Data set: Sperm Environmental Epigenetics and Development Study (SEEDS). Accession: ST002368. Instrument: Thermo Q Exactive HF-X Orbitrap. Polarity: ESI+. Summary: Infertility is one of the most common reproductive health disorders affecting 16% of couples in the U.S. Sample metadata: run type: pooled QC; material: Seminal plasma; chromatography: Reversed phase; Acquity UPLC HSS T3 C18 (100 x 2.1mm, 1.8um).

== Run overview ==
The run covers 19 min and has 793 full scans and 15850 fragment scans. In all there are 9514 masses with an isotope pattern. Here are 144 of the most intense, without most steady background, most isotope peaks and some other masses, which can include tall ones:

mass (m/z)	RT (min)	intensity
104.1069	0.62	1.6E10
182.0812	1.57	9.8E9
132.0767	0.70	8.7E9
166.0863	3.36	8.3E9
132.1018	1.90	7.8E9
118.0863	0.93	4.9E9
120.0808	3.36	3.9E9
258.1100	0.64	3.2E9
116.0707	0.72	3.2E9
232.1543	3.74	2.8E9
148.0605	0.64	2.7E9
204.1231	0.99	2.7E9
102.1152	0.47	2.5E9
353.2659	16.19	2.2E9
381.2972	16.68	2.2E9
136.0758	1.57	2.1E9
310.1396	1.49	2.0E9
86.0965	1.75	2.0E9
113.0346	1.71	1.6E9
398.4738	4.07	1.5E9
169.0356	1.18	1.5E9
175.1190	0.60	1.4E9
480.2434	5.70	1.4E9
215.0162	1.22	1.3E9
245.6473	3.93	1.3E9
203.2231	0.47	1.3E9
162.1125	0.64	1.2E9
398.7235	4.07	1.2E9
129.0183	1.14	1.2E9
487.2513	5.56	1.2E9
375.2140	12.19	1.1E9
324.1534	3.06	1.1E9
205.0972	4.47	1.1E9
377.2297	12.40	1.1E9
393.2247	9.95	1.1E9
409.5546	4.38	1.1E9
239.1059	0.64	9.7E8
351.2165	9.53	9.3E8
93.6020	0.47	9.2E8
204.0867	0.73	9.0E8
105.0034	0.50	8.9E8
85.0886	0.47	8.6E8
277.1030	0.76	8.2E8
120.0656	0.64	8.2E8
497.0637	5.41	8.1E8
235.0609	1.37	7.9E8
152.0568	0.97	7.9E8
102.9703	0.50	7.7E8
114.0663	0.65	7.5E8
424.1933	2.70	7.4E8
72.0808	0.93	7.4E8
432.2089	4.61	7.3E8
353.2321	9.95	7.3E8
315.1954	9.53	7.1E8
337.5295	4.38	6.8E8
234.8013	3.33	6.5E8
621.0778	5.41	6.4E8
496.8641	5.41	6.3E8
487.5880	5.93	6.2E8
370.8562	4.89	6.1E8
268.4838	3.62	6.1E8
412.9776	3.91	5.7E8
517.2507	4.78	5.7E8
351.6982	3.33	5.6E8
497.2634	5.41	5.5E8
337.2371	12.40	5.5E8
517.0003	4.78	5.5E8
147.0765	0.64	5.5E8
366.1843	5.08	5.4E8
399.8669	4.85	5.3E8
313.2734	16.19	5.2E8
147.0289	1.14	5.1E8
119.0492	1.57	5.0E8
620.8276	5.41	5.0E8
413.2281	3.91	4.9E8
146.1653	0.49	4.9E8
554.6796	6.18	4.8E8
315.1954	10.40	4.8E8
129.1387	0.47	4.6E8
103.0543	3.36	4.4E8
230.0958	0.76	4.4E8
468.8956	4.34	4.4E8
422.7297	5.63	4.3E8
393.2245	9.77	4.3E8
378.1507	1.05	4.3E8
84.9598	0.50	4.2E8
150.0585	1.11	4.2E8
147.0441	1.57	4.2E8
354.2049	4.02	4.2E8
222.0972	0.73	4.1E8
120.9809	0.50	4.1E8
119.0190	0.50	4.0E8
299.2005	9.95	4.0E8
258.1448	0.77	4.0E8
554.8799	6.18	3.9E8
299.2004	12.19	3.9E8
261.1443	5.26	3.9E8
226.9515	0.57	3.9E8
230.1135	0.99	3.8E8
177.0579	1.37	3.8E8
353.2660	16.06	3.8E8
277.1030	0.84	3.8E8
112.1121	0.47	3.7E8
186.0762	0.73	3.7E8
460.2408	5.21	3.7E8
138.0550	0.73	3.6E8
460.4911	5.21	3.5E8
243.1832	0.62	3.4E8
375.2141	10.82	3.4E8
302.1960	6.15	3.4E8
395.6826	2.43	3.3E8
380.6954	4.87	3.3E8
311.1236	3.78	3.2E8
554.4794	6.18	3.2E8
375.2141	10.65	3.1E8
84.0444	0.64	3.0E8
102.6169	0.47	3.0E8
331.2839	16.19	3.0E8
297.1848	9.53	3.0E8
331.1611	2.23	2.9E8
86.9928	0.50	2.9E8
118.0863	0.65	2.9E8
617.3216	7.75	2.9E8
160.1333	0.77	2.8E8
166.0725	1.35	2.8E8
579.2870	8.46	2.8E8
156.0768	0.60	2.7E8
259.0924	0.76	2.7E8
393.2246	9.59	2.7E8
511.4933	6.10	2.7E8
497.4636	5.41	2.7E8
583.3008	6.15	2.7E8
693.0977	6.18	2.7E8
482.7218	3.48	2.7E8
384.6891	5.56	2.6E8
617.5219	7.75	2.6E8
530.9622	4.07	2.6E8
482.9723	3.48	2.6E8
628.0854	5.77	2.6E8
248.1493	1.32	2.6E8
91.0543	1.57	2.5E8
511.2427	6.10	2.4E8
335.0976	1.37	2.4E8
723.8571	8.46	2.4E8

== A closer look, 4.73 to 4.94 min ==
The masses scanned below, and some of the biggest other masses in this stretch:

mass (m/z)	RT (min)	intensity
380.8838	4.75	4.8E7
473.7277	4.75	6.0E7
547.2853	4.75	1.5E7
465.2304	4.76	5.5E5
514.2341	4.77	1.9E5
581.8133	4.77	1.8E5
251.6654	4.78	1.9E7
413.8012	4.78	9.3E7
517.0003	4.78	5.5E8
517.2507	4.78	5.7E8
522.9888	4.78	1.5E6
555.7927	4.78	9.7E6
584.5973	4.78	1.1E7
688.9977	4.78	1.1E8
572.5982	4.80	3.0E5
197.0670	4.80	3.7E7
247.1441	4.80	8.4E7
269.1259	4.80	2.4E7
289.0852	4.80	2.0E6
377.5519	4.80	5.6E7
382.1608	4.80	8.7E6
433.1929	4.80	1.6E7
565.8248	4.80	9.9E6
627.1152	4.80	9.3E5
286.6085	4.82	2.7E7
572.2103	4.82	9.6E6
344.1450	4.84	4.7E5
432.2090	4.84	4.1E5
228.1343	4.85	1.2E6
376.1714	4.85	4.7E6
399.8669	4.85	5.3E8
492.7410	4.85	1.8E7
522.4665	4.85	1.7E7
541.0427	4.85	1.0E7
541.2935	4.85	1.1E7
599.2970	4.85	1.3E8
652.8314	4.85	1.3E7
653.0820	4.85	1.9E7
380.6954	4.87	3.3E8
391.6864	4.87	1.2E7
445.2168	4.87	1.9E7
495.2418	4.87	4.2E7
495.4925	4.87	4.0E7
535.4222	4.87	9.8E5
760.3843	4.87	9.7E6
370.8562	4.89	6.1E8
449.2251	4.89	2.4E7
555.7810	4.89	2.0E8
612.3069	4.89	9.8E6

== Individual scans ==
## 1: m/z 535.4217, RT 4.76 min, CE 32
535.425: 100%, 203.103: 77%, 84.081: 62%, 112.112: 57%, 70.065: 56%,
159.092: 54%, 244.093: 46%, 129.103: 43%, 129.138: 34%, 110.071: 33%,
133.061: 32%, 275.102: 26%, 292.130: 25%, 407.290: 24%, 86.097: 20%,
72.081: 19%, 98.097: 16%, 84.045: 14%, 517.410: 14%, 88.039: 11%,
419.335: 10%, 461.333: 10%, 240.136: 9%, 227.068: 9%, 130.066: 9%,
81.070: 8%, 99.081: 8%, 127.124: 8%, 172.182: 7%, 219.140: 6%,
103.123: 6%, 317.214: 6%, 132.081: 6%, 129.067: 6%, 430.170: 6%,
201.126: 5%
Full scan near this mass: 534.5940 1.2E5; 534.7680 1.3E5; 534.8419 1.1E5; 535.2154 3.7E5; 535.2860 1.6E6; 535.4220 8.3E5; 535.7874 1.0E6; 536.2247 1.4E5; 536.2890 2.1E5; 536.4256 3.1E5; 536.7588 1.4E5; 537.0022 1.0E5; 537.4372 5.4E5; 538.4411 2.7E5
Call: Ranked ion formulas (unconfirmed): C30H55N4O4+ 0.88. The first would be C30H54N4O4 as [M+H]+. If C30H55N4O4+: fragments: 407.290 C23H39N2O4+, 292.130 C14H18N3O4+, 275.102 C14H15N2O4+, 203.103 C8H15N2O4+, 172.182 C9H22N3+, 159.092 C10H11N2+, 133.061 C4H9N2O3+, 132.081 C9H10N+, 130.066 C9H8N+, 129.138 C7H17N2+, 129.103 C6H13N2O+, 129.067 C5H9N2O2+, 127.124 C7H15N2+, 112.112 C7H14N+, 110.071 C5H8N3+, 103.123 C5H15N2+, 99.081 C6H11O+, 98.097 C6H12N+, 88.039 C3H6NO2+, 86.097 C5H12N+, 84.081 C5H10N+, 84.045 C4H6NO+, 81.070 C6H9+, 72.081 C4H10N+, 70.065 C4H8N+. The spectrum may be mixed.

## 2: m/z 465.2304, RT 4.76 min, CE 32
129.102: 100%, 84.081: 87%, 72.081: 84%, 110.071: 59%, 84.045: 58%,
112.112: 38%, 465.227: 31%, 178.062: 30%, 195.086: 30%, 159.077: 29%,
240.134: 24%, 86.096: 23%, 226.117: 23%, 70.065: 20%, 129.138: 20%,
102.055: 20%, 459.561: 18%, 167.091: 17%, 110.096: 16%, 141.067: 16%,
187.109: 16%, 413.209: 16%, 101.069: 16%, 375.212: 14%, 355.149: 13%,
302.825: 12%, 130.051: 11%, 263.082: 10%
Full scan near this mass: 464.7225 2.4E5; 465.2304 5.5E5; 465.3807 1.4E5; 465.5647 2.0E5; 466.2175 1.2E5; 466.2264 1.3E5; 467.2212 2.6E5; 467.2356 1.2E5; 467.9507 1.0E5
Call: Small ions: 159.077 C6H11N2O3+, 141.067 C6H9N2O2+, 129.102 C6H13N2O+, 112.112 C7H14N+, 110.071 C5H8N3+, 102.055 C4H8NO2+, 86.096 C5H12N+, 84.081 C5H10N+, 72.081 C4H10N+, 70.065 C4H8N+. Often a marker: 110.071 (histidine immonium), 86.096 (leucine or isoleucine immonium), 84.081 (lysine or pipecolate immonium); isomers are possible. The spectrum may be mixed.

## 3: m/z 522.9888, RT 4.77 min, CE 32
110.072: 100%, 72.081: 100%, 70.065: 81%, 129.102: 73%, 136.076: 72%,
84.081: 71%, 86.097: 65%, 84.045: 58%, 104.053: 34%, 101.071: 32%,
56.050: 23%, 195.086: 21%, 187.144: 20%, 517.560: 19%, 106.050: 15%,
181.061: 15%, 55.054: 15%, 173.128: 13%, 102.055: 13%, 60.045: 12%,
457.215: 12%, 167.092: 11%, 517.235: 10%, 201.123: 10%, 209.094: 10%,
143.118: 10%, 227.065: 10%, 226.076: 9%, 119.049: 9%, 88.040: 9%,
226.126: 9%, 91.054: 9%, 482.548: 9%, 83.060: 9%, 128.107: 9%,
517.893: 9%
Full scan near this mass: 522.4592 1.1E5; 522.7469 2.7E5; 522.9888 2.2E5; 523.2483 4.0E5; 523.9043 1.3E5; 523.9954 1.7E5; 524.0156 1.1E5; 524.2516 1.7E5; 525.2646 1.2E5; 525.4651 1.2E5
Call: Small ions: 173.128 C8H17N2O2+, 143.118 C7H15N2O+, 136.076 C8H10NO+, 129.102 C6H13N2O+, 128.107 C7H14NO+, 110.072 C5H8N3+, 106.050 C3H8NO3+, 102.055 C4H8NO2+, 101.071 C4H9N2O+, 91.054 C7H7+, 88.040 C3H6NO2+, 86.097 C5H12N+, 84.081 C5H10N+, 84.045 C4H6NO+, 83.060 C4H7N2+, 72.081 C4H10N+, 70.065 C4H8N+, 60.045 C2H6NO+, 56.050 C3H6N+, 55.054 C4H7+. Often a marker: 136.076 (tyrosine immonium), 110.072 (histidine immonium), 86.097 (leucine or isoleucine immonium); isomers are possible. The spectrum may be mixed.

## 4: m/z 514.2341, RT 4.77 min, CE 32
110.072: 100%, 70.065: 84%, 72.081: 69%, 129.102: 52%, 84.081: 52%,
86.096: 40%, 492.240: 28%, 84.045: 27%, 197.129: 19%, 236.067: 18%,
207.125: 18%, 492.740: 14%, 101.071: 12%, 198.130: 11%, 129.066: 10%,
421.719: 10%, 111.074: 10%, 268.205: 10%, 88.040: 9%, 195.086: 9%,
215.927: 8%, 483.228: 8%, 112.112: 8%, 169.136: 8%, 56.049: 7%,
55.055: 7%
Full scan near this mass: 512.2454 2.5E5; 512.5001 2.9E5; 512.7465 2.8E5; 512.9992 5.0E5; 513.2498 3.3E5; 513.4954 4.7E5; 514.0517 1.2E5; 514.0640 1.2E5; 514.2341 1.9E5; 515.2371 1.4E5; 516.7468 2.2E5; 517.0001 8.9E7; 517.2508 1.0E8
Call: Small ions: 129.102 C6H13N2O+, 129.066 C5H9N2O2+, 112.112 C7H14N+, 110.072 C5H8N3+, 101.071 C4H9N2O+, 88.040 C3H6NO2+, 86.096 C5H12N+, 84.081 C5H10N+, 84.045 C4H6NO+, 72.081 C4H10N+, 70.065 C4H8N+, 56.049 C3H6N+, 55.055 C4H7+. Often a marker: 110.072 (histidine immonium), 86.096 (leucine or isoleucine immonium), 84.081 (lysine or pipecolate immonium); isomers are possible. The spectrum may be mixed.

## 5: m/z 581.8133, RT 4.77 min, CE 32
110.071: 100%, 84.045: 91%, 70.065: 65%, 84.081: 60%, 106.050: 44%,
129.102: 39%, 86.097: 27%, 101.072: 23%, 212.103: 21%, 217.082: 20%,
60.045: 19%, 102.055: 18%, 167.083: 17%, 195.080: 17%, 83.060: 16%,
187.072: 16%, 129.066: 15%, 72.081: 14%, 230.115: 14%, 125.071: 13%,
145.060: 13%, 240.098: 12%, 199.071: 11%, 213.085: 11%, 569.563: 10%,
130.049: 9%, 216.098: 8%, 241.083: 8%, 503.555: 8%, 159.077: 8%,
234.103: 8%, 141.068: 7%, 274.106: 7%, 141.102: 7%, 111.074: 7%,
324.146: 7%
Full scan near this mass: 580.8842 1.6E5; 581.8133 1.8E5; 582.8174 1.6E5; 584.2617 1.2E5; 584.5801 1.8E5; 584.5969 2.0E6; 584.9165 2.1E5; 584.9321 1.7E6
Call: Small ions: 159.077 C6H11N2O3+, 145.060 C5H9N2O3+, 129.102 C6H13N2O+, 129.066 C5H9N2O2+, 125.071 C6H9N2O+, 110.071 C5H8N3+, 106.050 C3H8NO3+, 102.055 C4H8NO2+, 86.097 C5H12N+, 84.081 C5H10N+, 84.045 C4H6NO+, 83.060 C4H7N2+, 72.081 C4H10N+, 70.065 C4H8N+, 60.045 C2H6NO+. Often a marker: 110.071 (histidine immonium), 86.097 (leucine or isoleucine immonium), 84.081 (lysine or pipecolate immonium); isomers are possible.

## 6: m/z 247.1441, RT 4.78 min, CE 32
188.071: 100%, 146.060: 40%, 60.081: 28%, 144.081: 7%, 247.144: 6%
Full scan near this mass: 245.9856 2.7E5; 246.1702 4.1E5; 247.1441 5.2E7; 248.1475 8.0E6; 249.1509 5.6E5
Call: [M+H]+, C14H18N2O2, C[N+](C)(C)C(Cc1c[nH]c2ccccc12)C(=O)[O-], Hypaphorine [level 2].
Assigned peaks: m/z 247.144 C14H19N2O2+ precursor; m/z 188.071 C11H10NO2+ (C3H9N lost); m/z 146.060 C9H8NO+; m/z 144.081 C10H10N+; m/z 60.081 C3H10N+ protonated trimethylamine

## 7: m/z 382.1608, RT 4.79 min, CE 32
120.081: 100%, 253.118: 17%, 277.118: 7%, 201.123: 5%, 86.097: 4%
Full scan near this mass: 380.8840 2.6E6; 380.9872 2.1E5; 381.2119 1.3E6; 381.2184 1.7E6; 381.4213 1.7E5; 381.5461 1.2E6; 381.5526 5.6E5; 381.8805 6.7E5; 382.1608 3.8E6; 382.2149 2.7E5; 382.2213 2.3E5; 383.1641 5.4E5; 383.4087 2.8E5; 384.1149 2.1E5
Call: Ion C17H24N3O7+, likely [M+H]+ of C17H23N3O7; structure open. Estimated probability 1.00.
Possible structures for C17H23N3O7 [M+H]+ (probability): NC(CCC(=O)NC(Cc1ccccc1)C(=O)NC(CO)C(=O)O)C(=O)O (in silico), p=0.22; other, p=0.78
Assigned peaks: m/z 277.118 C14H17N2O4+; m/z 253.118 C12H17N2O4+; m/z 201.123 C9H17N2O3+; m/z 120.081 C8H10N+; m/z 86.097 C5H12N+

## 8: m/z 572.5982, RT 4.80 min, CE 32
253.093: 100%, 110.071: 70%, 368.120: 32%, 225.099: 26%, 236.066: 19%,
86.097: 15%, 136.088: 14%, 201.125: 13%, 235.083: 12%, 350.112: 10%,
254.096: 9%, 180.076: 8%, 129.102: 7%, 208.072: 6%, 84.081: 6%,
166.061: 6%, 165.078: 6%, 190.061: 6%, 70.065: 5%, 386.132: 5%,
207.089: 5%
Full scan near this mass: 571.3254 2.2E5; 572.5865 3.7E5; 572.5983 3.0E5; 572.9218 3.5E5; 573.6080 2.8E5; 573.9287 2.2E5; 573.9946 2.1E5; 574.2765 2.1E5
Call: Small ions: 110.071 C5H8N3+, 86.097 C5H12N+, 84.081 C5H10N+, 70.065 C4H8N+. Often a marker: 110.071 (histidine immonium), 86.097 (leucine or isoleucine immonium); isomers are possible. The spectrum may be mixed.

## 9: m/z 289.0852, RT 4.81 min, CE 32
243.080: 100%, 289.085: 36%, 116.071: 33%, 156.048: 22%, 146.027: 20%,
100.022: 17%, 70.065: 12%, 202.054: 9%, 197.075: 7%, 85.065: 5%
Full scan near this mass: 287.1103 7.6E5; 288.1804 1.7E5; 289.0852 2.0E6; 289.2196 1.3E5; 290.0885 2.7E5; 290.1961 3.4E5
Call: Ion C11H17N2O5S+, likely [M+H]+ of C11H16N2O5S; structure open. Estimated probability 0.99. Likely class: Carboxylic acids and derivatives.
Possible structures for C11H16N2O5S [M+H]+ (probability): CC1(C(=O)O)NC(C(=O)N2CCCC2C(=O)O)CS1 (in silico), p=0.06; O=C(O)C1CSCC(C(=O)N2CCCC2C(=O)O)N1 (in silico), p=0.05; other, p=0.89
Assigned peaks: m/z 289.085 C11H17N2O5S+ precursor; m/z 243.080 C10H15N2O3S+ (CH2O2 lost); m/z 202.054 C8H12NO3S+ (C3H5NO2 lost); m/z 197.075 C9H13N2OS+ (C2H4O4 lost); m/z 156.048 C7H10NOS+; m/z 146.027 C5H8NO2S+; m/z 116.071 C5H10NO2+; m/z 100.022 C4H6NS+; m/z 85.065 C5H9O+; m/z 70.065 C4H8N+

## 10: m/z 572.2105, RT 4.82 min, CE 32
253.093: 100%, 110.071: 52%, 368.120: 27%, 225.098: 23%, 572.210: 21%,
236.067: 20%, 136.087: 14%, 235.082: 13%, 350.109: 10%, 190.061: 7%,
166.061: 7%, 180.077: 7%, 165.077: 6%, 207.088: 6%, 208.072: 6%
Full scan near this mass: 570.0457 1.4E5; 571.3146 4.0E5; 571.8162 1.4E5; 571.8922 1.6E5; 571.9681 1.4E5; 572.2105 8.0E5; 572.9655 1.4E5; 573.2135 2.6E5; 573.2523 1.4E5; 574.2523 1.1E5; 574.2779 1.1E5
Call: Ion C25H30N7O9+, likely [M+H]+ of C25H29N7O9; structure open. Estimated probability 1.00. Likely class: Polypeptides.
Possible structures for C25H29N7O9 [M+H]+ (probability): NC(CC(=O)O)C(=O)NC(Cc1cnc[nH]1)C(=O)NC(CC(=O)O)C(=O)NC(Cc1c[nH]c2ccccc12)C(=O)O (in silico), p=0.22; other, p=0.78
Assigned peaks: m/z 572.210 C25H30N7O9+ precursor; m/z 368.120 C14H18N5O7+; m/z 350.109 C14H16N5O6+; m/z 236.067 C10H10N3O4+; m/z 235.082 C10H11N4O3+; m/z 225.098 C9H13N4O3+; m/z 208.072 C9H10N3O3+; m/z 207.088 C9H11N4O2+; m/z 190.061 C9H8N3O2+; m/z 180.077 C8H10N3O2+; m/z 166.061 C7H8N3O2+; m/z 165.077 C7H9N4O+; m/z 136.087 C7H10N3+; m/z 110.071 C5H8N3+

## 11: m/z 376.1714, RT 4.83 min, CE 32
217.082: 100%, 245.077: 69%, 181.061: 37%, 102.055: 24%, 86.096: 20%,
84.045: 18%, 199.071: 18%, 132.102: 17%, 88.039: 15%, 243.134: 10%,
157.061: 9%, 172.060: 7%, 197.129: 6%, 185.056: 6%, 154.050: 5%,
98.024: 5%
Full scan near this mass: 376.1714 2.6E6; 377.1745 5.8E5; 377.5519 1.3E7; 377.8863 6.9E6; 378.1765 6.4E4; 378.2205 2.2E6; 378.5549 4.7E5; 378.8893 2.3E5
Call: Ion C15H26N3O8+, likely [M+H]+ of C15H25N3O8; structure open. Estimated probability 1.00. Likely class: Polypeptides.
Possible structures for C15H25N3O8 [M+H]+ (probability): Asp-Glu-Leu, CC(C)CC(NC(=O)C(CCC(=O)O)NC(=O)C(N)CC(=O)O)C(=O)O, p=0.10; Asp-Glu-Ile, CCC(C)C(NC(=O)C(CCC(=O)O)NC(=O)C(N)CC(=O)O)C(=O)O, p=0.07; Glu-Asp-Ile, CCC(C)C(NC(=O)C(CC(=O)O)NC(=O)C(N)CCC(=O)O)C(=O)O, p=0.04; other, p=0.79
Assigned peaks: m/z 245.077 C9H13N2O6+; m/z 243.134 C11H19N2O4+; m/z 217.082 C8H13N2O5+; m/z 199.071 C8H11N2O4+; m/z 197.129 C10H17N2O2+; m/z 185.056 C7H9N2O4+; m/z 181.061 C8H9N2O3+; m/z 172.060 C7H10NO4+; m/z 157.061 C6H9N2O3+; m/z 154.050 C7H8NO3+; m/z 132.102 C6H14NO2+; m/z 102.055 C4H8NO2+; m/z 98.024 C4H4NO2+; m/z 88.039 C3H6NO2+; m/z 86.096 C5H12N+; m/z 84.045 C4H6NO+

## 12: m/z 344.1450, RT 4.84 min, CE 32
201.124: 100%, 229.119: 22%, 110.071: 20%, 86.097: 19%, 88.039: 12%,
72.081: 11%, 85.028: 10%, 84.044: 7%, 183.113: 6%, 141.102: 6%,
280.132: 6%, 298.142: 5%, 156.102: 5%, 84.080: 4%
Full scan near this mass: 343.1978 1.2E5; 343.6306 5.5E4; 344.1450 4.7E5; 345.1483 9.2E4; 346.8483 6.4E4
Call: Ion C14H22N3O7+, likely [M+H-H2O]+ of C14H23N3O8; structure open. Estimated probability 0.77.
Possible structures for C14H23N3O8 [M+H-H2O]+ (probability): Asp-Leu-Asp, CC(C)CC(NC(=O)C(N)CC(=O)O)C(=O)NC(CC(=O)O)C(=O)O, p=0.19; other, p=0.81
Assigned peaks: m/z 229.119 C10H17N2O4+; m/z 201.124 C9H17N2O3+; m/z 183.113 C9H15N2O2+; m/z 156.102 C8H14NO2+; m/z 141.102 C7H13N2O+; m/z 110.071 C5H8N3+; m/z 88.039 C3H6NO2+; m/z 86.097 C5H12N+; m/z 85.028 C4H5O2+; m/z 84.080 C5H10N+; m/z 84.044 C4H6NO+; m/z 72.081 C4H10N+

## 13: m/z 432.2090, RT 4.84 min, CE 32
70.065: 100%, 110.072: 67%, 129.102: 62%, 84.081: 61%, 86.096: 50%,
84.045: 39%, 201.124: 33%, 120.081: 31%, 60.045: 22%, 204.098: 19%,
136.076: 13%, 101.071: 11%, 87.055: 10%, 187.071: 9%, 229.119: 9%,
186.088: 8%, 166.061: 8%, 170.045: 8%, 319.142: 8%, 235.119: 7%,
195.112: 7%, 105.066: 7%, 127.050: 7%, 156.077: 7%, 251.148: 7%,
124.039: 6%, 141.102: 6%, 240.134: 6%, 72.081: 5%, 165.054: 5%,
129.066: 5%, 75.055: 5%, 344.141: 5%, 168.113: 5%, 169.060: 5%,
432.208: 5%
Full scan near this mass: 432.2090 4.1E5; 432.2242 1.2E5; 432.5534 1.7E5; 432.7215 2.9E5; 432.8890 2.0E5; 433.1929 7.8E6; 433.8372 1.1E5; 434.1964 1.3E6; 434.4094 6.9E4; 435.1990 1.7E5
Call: Ion C17H30N5O8+, likely [M+H]+ of C17H29N5O8; structure open. Estimated probability 0.93. Likely class: Polypeptides. This scan alone may not settle the call. The spectrum may be mixed.
Assigned peaks: m/z 432.208 C17H30N5O8+ precursor; m/z 251.148 C11H23O6+; m/z 240.134 C11H18N3O3+; m/z 229.119 C10H17N2O4+; m/z 204.098 C7H14N3O4+; m/z 201.124 C9H17N2O3+; m/z 195.112 C10H15N2O2+; m/z 187.071 C7H11N2O4+; m/z 186.088 C7H12N3O3+; m/z 170.045 C7H8NO4+; m/z 169.060 C7H9N2O3+; m/z 168.113 C8H14N3O+; m/z 166.061 C7H8N3O2+; m/z 165.054 C9H9O3+; m/z 156.077 C6H10N3O2+; m/z 141.102 C7H13N2O+; m/z 136.076 C8H10NO+; m/z 129.102 C6H13N2O+; m/z 129.066 C5H9N2O2+; m/z 127.050 C5H7N2O2+; m/z 124.039 C6H6NO2+; m/z 120.081 C8H10N+; m/z 110.072 C5H8N3+; m/z 105.066 C3H9N2O2+; m/z 101.071 C4H9N2O+; m/z 87.055 C3H7N2O+; m/z 86.096 C5H12N+; m/z 84.081 C5H10N+; m/z 84.045 C4H6NO+; m/z 75.055 C2H7N2O+; m/z 72.081 C4H10N+; m/z 70.065 C4H8N+; m/z 60.045 C2H6NO+

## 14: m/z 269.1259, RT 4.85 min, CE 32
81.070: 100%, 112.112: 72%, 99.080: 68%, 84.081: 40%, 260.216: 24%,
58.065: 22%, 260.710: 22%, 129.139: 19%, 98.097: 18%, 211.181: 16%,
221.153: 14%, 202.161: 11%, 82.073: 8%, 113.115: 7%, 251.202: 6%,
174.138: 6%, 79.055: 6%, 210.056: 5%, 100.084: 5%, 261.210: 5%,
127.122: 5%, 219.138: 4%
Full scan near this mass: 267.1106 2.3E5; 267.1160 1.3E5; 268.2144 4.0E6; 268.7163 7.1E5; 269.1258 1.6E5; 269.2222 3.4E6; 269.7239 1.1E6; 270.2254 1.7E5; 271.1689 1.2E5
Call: Comes out with scan 6, and the two masses fit one molecule, C14H18N2O2, as [M+H]+ there and [M+Na]+ here. Likely Hypaphorine, C[N+](C)(C)C(Cc1c[nH]c2ccccc12)C(=O)O (C14H18N2O2, [M+Na]+). This scan alone may not settle the call. Estimated probability 0.76. The spectrum may be mixed.
Possible structures (probability): Hypaphorine, C[N+](C)(C)C(Cc1c[nH]c2ccccc12)C(=O)O as [M+Na]+, p=0.76; 3-(1H-indol-3-yl)-2-(propylamino)propanoic acid, CCCNC(Cc1c[nH]c2ccccc12)C(=O)O as [M+Na]+, p=0.05; other, p=0.19
Assigned peaks: m/z 127.122 C7H15N2+; m/z 112.112 C7H14N+; m/z 99.080 C6H11O+; m/z 98.097 C6H12N+; m/z 84.081 C5H10N+; m/z 81.070 C6H9+; m/z 79.055 C6H7+; m/z 58.065 C3H8N+

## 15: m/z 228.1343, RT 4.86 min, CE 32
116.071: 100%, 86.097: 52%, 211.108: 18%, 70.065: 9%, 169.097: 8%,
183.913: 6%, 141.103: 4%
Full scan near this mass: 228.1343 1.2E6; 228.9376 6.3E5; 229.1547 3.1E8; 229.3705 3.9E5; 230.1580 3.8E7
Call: Ion formula C10H18N3O3+; adduct and structure open. Estimated probability 0.95. Likely class: Carboxylic acids and derivatives.
Possible structures for C10H17N3O3 [M+H]+ (probability): CC(C)CC1NC(=O)C(CC(N)=O)NC1=O, p=0.16; Cordycedipeptide A, CCC(C)C1NC(=O)C(CC(N)=O)NC1=O, p=0.08; other, p=0.76
Assigned peaks: m/z 211.108 C10H15N2O3+ (NH3 lost); m/z 169.097 C8H13N2O2+ (C2H5NO lost); m/z 141.103 C7H13N2O+ (C3H5NO2 lost); m/z 116.071 C5H10NO2+; m/z 86.097 C5H12N+; m/z 70.065 C4H8N+

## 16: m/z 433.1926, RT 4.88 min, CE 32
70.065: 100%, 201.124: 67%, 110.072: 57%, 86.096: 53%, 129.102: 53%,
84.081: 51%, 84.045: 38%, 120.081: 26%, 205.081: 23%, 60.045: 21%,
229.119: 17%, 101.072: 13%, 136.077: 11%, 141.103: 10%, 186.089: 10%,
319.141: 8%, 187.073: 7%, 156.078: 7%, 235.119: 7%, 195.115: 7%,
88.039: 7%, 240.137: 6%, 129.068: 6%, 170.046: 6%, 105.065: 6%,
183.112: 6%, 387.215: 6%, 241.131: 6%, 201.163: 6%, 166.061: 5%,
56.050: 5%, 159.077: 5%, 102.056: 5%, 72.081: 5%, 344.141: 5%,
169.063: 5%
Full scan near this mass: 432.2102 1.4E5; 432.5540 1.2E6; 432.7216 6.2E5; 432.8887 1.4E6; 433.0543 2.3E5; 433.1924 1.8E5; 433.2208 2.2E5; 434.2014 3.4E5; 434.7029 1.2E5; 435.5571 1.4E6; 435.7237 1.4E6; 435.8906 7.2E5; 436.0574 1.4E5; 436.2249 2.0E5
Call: Ion C17H29N4O9+, likely [M+H]+ of C17H28N4O9; structure open. Estimated probability 0.92. Likely class: Polypeptides. This scan alone may not settle the call. The spectrum may be mixed.
Assigned peaks: m/z 319.141 C15H19N4O4+; m/z 235.119 C11H15N4O2+; m/z 229.119 C10H17N2O4+; m/z 201.163 C15H21+; m/z 201.124 C9H17N2O3+; m/z 170.046 C7H8NO4+; m/z 166.061 C7H8N3O2+; m/z 159.077 C6H11N2O3+; m/z 129.102 C6H13N2O+; m/z 120.081 C8H10N+; m/z 110.072 C5H8N3+; m/z 105.065 C3H9N2O2+; m/z 101.072 C4H9N2O+; m/z 88.039 C3H6NO2+; m/z 86.096 C5H12N+; m/z 84.081 C5H10N+; m/z 84.045 C4H6NO+; m/z 72.081 C4H10N+; m/z 70.065 C4H8N+; m/z 60.045 C2H6NO+; m/z 56.050 C3H6N+

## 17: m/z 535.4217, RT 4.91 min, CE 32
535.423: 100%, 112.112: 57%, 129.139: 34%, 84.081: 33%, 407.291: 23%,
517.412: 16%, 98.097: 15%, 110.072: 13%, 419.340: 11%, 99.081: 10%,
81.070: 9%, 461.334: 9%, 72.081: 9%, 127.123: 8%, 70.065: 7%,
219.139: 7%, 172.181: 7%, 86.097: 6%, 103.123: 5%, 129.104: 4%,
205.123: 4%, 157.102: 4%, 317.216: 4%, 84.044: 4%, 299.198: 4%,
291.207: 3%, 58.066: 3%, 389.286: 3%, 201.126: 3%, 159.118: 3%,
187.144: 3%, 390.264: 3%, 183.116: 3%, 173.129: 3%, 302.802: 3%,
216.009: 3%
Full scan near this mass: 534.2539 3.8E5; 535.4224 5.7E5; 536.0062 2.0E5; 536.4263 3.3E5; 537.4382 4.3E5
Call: Ion formula probably C30H55N4O4+. Estimated probability 0.81.
Assigned peaks: m/z 535.423 C30H55N4O4+ precursor; m/z 517.412 C30H53N4O3+ (H2O lost); m/z 419.340 C26H45NO3+•; m/z 407.291 C23H39N2O4+; m/z 390.264 C23H36NO4+; m/z 299.198 C15H27N2O4+; m/z 291.207 C17H27N2O2+; m/z 187.144 C9H19N2O2+; m/z 173.129 C8H17N2O2+; m/z 172.181 C9H22N3+; m/z 157.102 C12H13+; m/z 129.139 C7H17N2+; m/z 127.123 C7H15N2+; m/z 112.112 C7H14N+; m/z 110.072 C5H8N3+; m/z 103.123 C5H15N2+; m/z 99.081 C6H11O+; m/z 98.097 C6H12N+; m/z 86.097 C5H12N+; m/z 84.081 C5H10N+; m/z 84.044 C4H6NO+; m/z 81.070 C6H9+; m/z 72.081 C4H10N+; m/z 70.065 C4H8N+; m/z 58.066 C3H8N+

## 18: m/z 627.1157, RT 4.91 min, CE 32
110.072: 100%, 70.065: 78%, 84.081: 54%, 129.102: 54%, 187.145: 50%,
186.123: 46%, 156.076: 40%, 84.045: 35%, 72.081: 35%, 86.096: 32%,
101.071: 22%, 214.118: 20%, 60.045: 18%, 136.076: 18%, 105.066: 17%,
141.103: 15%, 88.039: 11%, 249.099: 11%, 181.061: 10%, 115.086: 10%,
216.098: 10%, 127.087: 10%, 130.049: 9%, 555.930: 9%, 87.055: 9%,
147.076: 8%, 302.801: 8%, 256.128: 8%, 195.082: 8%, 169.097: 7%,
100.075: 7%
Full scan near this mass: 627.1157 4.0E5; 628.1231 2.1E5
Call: Small ions: 147.076 C5H11N2O3+, 141.103 C7H13N2O+, 136.076 C8H10NO+, 127.087 C6H11N2O+, 115.086 C5H11N2O+, 110.072 C5H8N3+, 105.066 C3H9N2O2+, 101.071 C4H9N2O+, 100.075 C5H10NO+, 88.039 C3H6NO2+, 87.055 C3H7N2O+, 86.096 C5H12N+, 84.081 C5H10N+, 84.045 C4H6NO+, 72.081 C4H10N+, 70.065 C4H8N+, 60.045 C2H6NO+. Often a marker: 136.076 (tyrosine immonium), 110.072 (histidine immonium), 86.096 (leucine or isoleucine immonium); isomers are possible.

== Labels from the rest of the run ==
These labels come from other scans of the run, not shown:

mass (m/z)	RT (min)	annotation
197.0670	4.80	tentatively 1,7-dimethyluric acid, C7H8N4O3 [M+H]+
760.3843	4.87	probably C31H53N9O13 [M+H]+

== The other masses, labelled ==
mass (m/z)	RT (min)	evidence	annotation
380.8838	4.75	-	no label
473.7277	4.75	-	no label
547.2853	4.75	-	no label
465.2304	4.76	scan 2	no label
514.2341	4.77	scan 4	no label
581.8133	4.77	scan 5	no label
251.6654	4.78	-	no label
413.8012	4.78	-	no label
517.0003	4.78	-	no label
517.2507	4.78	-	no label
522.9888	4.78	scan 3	no label
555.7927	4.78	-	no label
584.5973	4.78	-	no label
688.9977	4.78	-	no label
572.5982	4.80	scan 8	no label
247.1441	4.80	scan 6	putatively Hypaphorine, C14H18N2O2 [M+H]+
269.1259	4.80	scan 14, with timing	probably [M+Na]+ of the molecule that gives 247.1441 (putatively Hypaphorine)
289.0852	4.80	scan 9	probably C11H16N2O5S [M+H]+
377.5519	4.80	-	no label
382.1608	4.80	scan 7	probably C17H23N3O7 [M+H]+
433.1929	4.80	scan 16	probably C17H28N4O9 [M+H]+ (the spectrum may be mixed)
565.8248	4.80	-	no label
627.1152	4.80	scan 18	no label
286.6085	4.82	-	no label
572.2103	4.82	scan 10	probably C25H29N7O9 [M+H]+
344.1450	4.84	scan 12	probably C14H23N3O8 [M+H-H2O]+
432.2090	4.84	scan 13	probably C17H29N5O8 [M+H]+ (the spectrum may be mixed)
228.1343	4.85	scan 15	C10H18N3O3+
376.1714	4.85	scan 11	probably C15H25N3O8 [M+H]+
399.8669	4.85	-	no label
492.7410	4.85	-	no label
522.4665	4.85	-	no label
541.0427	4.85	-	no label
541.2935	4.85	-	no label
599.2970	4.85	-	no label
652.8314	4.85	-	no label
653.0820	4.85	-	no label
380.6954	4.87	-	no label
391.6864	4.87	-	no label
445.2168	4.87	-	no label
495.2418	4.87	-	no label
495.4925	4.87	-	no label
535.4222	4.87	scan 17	tentatively C30H55N4O4+
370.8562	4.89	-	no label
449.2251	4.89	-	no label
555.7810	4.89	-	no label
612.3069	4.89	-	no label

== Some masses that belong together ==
- At 4.80 min, 2 masses probably come from one molecule, putatively Hypaphorine (C14H18N2O2): 247.1441 [M+H]+ and 269.1259 [M+Na]+.